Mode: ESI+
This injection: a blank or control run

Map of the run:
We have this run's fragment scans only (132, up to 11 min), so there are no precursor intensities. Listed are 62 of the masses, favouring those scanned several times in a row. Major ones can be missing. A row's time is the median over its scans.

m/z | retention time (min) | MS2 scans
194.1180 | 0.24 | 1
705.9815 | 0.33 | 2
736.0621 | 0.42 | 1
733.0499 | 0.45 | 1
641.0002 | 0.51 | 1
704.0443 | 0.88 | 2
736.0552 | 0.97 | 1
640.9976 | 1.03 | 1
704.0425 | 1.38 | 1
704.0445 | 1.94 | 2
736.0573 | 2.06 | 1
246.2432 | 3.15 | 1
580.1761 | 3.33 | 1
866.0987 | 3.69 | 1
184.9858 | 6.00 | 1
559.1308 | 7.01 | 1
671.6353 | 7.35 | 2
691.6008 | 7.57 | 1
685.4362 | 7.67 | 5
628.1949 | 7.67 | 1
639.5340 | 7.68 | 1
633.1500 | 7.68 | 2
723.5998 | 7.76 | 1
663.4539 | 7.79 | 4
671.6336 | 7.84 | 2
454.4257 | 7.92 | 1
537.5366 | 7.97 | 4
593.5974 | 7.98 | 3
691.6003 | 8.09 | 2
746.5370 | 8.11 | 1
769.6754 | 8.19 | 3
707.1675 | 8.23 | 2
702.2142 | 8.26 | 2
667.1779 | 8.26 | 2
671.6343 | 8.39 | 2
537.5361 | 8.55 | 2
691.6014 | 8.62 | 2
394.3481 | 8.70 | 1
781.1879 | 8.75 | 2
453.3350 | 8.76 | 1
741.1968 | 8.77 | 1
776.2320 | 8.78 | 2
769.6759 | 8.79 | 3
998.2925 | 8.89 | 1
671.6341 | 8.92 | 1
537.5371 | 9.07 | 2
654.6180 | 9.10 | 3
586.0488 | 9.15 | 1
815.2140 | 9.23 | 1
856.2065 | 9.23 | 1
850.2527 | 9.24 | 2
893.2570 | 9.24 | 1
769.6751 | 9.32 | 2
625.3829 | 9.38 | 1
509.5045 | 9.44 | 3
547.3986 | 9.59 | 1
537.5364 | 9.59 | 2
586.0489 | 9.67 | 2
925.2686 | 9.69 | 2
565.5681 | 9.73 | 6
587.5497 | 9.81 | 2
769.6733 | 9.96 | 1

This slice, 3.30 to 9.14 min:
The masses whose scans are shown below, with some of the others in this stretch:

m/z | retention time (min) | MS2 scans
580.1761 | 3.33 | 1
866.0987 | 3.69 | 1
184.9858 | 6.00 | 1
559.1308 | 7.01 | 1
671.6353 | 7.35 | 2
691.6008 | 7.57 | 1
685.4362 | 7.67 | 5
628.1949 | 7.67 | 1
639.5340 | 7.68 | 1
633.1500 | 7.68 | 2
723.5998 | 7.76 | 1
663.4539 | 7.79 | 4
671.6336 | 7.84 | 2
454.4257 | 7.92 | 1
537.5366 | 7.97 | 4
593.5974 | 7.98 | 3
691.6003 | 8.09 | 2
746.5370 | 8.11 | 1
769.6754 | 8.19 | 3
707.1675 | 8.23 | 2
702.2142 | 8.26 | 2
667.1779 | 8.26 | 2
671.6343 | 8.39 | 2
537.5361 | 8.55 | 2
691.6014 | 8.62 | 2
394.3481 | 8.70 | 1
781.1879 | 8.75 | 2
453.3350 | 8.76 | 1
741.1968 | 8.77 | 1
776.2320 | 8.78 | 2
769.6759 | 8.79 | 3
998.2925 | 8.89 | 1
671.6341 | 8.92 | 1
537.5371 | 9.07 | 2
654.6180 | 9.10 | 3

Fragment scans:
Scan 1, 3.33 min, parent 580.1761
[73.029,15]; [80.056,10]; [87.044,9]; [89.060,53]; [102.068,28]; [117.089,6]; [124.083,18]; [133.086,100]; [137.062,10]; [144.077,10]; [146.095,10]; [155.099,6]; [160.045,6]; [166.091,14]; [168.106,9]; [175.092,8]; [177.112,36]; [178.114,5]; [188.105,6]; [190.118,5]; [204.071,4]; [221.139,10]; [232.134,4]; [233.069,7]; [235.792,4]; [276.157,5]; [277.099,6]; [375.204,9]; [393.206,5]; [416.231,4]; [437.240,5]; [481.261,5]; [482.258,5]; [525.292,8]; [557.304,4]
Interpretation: Fragments with one fitting formula: 133.086 C6H13O3+, 89.060 C4H9O2+, 87.044 C4H7O2+, 73.029 C3H5O2+. Often a marker: 133.086 (polyethylene glycol unit), 89.060 (polyethylene glycol unit); isomers are possible.

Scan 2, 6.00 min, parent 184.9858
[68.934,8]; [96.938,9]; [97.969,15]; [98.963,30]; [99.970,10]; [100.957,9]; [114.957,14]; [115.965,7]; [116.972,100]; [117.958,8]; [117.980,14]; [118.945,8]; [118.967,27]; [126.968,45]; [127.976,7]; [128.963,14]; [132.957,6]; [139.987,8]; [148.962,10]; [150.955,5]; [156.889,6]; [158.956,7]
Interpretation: Reads as inorganic or metal-containing ion.

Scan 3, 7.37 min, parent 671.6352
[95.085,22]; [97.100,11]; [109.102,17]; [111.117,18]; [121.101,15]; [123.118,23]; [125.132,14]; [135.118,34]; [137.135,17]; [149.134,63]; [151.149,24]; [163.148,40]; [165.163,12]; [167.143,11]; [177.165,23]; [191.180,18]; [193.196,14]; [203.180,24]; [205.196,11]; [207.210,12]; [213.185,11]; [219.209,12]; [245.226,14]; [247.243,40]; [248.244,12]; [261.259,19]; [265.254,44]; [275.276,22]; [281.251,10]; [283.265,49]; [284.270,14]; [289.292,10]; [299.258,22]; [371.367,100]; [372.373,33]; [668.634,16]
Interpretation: Fragments: 371.367 C27H47+, 283.265 C18H35O2+. Tentative composition C45H83O3+.
Candidates for C45H82O3 [M+H]+, with the chance of each:
  CCCCCCC(O)CCCCCCCCCCC(=O)OC1CCC2(C)C(CCC3C2CCC2(C)C(C(C)CCCC(C)C)CCC32)C1, p=10%
  CCCCCCC(O)CCCCCCCCCCC(=O)OCC(C)CCCC(C)C1CCC2C3CCC4CCCCC4(C)C3CCC12C (in silico), p=4%
  none of these, p=86%

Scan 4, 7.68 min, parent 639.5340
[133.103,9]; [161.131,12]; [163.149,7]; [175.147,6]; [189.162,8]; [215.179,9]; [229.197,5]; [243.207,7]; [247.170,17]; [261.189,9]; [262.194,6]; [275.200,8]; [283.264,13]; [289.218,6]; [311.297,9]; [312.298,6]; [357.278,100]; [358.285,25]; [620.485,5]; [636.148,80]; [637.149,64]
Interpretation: Tentative composition C42H71O4+.

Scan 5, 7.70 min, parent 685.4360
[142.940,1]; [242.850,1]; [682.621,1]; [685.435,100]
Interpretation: The ion is C42H63NaO4P+. Another ion of the same compound would help confirm this.

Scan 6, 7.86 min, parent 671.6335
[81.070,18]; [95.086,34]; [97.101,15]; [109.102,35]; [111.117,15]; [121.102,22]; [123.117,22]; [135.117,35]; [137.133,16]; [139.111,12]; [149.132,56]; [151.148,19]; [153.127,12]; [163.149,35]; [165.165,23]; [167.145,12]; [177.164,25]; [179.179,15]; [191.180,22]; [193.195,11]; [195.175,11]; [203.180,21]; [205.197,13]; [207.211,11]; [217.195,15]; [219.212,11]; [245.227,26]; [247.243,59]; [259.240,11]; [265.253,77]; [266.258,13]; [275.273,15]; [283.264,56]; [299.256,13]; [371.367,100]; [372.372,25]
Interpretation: Peaks explained: 371.367 C27H47+, 265.253 C18H33O+, 247.243 C18H31+, 149.132 C11H17+. Tentative composition C45H83O3+.
Candidates for C45H82O3 [M+H]+, with the chance of each:
  CCCCCCC(O)CCCCCCCCCCC(=O)OC1CCC2(C)C(CCC3C2CCC2(C)C(C(C)CCCC(C)C)CCC32)C1, p=10%
  CCCCCCC(O)CCCCCCCCCCC(=O)OCC(C)CCCC(C)C1CCC2C3CCC4CCCCC4(C)C3CCC12C (in silico), p=4%
  none of these, p=86%

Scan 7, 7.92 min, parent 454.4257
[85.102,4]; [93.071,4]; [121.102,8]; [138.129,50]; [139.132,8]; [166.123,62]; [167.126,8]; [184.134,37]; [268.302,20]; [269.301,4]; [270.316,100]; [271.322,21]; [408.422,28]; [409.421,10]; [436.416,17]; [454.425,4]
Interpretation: Neutral losses: H2O to 436.416, CH2O2 to 408.422. Peaks explained: 270.316 C18H40N+, 166.123 C10H16NO+, 138.129 C9H16N+. Tentatively 10-(octadecylamino)-10-oxodecanoic acid, CCCCCCCCCCCCCCCCCCNC(=O)CCCCCCCCC(=O)O or a related isomer (C28H55NO3, [M+H]+).

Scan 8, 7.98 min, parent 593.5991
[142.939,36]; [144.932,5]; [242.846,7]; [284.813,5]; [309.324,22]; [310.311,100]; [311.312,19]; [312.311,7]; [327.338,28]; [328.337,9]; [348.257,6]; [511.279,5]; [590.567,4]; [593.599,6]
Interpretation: Tentatively CCCCCCCCCCCCCCCCCC(=O)NCCNC(=O)CCCCCCCCCCCCCCCCC or a related isomer (C38H76N2O2, [M+H]+). This scan alone may not settle the call.

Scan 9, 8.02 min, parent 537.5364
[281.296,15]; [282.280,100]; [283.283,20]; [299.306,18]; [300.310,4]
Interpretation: Assigned product ions: 299.306 C18H39N2O+, 282.280 C18H36NO+, 281.296 C18H37N2+. Tentatively N-[2-(hexadecanoylamino)ethyl]hexadecanamide, CCCCCCCCCCCCCCCC(=O)NCCNC(=O)CCCCCCCCCCCCCCC or a related isomer (C34H68N2O2, [M+H]+).

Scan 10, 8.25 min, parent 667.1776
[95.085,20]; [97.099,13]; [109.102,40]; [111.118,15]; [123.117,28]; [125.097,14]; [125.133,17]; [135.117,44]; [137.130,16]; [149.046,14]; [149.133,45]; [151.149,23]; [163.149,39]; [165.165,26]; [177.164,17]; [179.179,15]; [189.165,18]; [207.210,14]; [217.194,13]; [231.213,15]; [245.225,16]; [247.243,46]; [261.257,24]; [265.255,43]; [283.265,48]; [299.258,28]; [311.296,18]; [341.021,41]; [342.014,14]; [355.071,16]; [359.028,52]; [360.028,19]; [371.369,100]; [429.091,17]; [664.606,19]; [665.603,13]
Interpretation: Reads as siloxane background ion. This scan alone may not settle the call.

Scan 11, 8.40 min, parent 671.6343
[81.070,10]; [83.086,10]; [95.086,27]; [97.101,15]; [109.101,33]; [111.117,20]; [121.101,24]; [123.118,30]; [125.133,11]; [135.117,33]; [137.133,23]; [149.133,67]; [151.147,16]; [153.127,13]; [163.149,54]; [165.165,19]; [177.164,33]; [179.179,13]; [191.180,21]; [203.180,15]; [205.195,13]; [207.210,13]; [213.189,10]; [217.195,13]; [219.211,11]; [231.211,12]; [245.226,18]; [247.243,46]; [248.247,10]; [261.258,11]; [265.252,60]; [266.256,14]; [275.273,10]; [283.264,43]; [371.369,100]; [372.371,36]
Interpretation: Tentative composition C45H83O3+.
Candidates for C45H82O3 [M+H]+, with the chance of each:
  CCCCCCC(O)CCCCCCCCCCC(=O)OC1CCC2(C)C(CCC3C2CCC2(C)C(C(C)CCCC(C)C)CCC32)C1, p=10%
  CCCCCCC(O)CCCCCCCCCCC(=O)OCC(C)CCCC(C)C1CCC2C3CCC4CCCCC4(C)C3CCC12C (in silico), p=4%
  none of these, p=86%

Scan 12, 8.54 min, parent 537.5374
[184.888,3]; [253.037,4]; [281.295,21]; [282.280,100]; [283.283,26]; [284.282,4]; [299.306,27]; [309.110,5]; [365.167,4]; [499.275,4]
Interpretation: Tentatively N-[2-(hexadecanoylamino)ethyl]hexadecanamide, CCCCCCCCCCCCCCCC(=O)NCCNC(=O)CCCCCCCCCCCCCCC or a related isomer (C34H68N2O2, [M+H]+). This scan alone may not settle the call.

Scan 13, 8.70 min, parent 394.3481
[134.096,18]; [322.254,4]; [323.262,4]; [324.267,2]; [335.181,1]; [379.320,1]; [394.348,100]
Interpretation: [M+H]+ of C28H43N, probably DODPA, CC(C)(C)CC(C)(C)c1ccc(Nc2ccc(C(C)(C)CC(C)(C)C)cc2)cc1.
Candidates for C28H43N [M+H]+, with the chance of each:
  DODPA, CC(C)(C)CC(C)(C)c1ccc(Nc2ccc(C(C)(C)CC(C)(C)C)cc2)cc1, p=70%
  CCCCCC(C)(C)c1ccc(Nc2ccc(C(C)(C)CCCCC)cc2)cc1, p=12%
  CCC(C)(C)C(C)(C)c1ccc(Nc2ccc(C(C)(C)C(C)(C)CC)cc2)cc1, p=4%
  none of these, p=14%

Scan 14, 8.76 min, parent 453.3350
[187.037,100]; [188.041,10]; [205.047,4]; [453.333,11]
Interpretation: Tentative composition C28H46NaO3+.
Candidates for C28H46O3 [M+Na]+, with the chance of each:
  Cc1c(O)cc2c(c1C=O)OC(C)(CCCC(C)CCCC(C)CCCC(C)C)CC2, p=11%
  Cc1cc(O)c(C=O)c2c1OC(C)(CCCC(C)CCCC(C)CCCC(C)C)CC2, p=10%
  CC(=O)c1c(O)ccc2c1OC(C)(CCCC(C)CCCC(C)CCCC(C)C)CC2, p=6%
  CC(=O)c1cc2c(cc1O)OC(C)(CCCC(C)CCCC(C)CCCC(C)C)CC2, p=4%
  none of these, p=69%

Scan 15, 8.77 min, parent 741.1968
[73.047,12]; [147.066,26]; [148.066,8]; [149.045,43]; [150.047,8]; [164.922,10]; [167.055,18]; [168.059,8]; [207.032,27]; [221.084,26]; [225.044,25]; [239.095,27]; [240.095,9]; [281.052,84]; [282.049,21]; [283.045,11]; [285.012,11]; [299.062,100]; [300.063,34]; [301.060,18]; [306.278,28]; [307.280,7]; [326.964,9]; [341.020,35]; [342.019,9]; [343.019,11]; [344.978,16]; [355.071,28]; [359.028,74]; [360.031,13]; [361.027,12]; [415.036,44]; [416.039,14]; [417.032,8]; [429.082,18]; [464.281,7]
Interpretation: Fragments with one fitting formula: 147.066 C6H11O4+.

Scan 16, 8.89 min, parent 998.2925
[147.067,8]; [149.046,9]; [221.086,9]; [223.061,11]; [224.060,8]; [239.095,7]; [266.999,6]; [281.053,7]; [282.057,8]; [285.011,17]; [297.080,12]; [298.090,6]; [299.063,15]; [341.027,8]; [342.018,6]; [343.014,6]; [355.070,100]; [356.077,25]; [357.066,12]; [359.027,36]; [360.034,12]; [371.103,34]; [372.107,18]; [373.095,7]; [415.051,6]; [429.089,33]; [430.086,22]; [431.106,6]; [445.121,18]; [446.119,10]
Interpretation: Reads as siloxane background ion.

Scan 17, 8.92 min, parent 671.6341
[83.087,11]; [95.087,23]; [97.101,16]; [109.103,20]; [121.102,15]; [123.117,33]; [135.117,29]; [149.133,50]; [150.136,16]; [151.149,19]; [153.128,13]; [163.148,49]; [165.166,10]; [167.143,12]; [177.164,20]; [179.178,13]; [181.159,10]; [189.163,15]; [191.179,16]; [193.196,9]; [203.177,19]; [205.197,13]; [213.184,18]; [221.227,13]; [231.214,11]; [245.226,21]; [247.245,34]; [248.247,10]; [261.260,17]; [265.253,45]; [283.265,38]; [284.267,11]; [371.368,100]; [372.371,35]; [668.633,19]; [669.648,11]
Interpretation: Tentative composition C45H83O3+.
Candidates for C45H82O3 [M+H]+, with the chance of each:
  CCCCCCC(O)CCCCCCCCCCC(=O)OC1CCC2(C)C(CCC3C2CCC2(C)C(C(C)CCCC(C)C)CCC32)C1, p=10%
  CCCCCCC(O)CCCCCCCCCCC(=O)OCC(C)CCCC(C)C1CCC2C3CCC4CCCCC4(C)C3CCC12C (in silico), p=4%
  none of these, p=86%

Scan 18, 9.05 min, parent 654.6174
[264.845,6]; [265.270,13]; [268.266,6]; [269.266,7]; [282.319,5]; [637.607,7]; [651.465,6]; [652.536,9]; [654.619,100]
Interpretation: Tentative composition C44H80NO2+. This scan alone may not settle the call.

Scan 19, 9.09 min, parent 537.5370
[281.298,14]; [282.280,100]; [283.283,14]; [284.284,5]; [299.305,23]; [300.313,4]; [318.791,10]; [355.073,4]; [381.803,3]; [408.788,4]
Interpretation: Tentatively N-[2-(hexadecanoylamino)ethyl]hexadecanamide, CCCCCCCCCCCCCCCC(=O)NCCNC(=O)CCCCCCCCCCCCCCC or a related isomer (C34H68N2O2, [M+H]+). Likely class: Fatty Acyls.

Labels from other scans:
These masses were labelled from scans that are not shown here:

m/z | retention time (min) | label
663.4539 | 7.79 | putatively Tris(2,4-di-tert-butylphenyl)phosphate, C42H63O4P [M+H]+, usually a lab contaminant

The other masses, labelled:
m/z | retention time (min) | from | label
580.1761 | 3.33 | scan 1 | not assigned
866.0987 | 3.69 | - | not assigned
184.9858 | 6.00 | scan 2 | probably an inorganic or metal-containing ion
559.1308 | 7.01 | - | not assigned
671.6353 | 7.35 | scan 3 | tentatively C45H83O3+
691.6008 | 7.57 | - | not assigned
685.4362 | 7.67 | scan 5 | probably C42H63NaO4P+
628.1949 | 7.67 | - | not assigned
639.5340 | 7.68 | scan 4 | tentatively C42H71O4+
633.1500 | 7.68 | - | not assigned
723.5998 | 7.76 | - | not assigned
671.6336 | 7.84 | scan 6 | tentatively C45H83O3+
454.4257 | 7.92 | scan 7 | tentatively 10-(octadecylamino)-10-oxodecanoic acid or an isomer, C28H55NO3 [M+H]+, usually a lab contaminant
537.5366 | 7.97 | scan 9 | tentatively N-[2-(hexadecanoylamino)ethyl]hexadecanamide or an isomer, C34H68N2O2 [M+H]+, usually a lab contaminant
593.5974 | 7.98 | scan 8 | tentatively CCCCCCCCCCCCCCCCCC(=O)NCCNC(=O)CCCCCCCCCCCCCCCCC or an isomer, C38H76N2O2 [M+H]+, usually a lab contaminant
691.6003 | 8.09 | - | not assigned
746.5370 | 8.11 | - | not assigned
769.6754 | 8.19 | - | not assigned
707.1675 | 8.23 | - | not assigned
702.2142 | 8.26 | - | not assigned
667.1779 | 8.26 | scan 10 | probably a siloxane background ion
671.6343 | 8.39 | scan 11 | tentatively C45H83O3+
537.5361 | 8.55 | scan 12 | tentatively N-[2-(hexadecanoylamino)ethyl]hexadecanamide or an isomer, C34H68N2O2 [M+H]+, usually a lab contaminant
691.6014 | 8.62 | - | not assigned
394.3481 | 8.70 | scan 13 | likely DODPA, C28H43N [M+H]+, usually a lab contaminant
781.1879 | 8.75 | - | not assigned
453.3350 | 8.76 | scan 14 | tentatively C28H46NaO3+
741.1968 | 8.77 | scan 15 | not assigned
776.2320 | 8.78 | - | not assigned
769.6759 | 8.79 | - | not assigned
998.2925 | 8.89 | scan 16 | probably a siloxane background ion
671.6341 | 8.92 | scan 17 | tentatively C45H83O3+
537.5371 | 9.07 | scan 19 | tentatively N-[2-(hexadecanoylamino)ethyl]hexadecanamide or an isomer, C34H68N2O2 [M+H]+, usually a lab contaminant
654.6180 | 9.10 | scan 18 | tentatively C44H80NO2+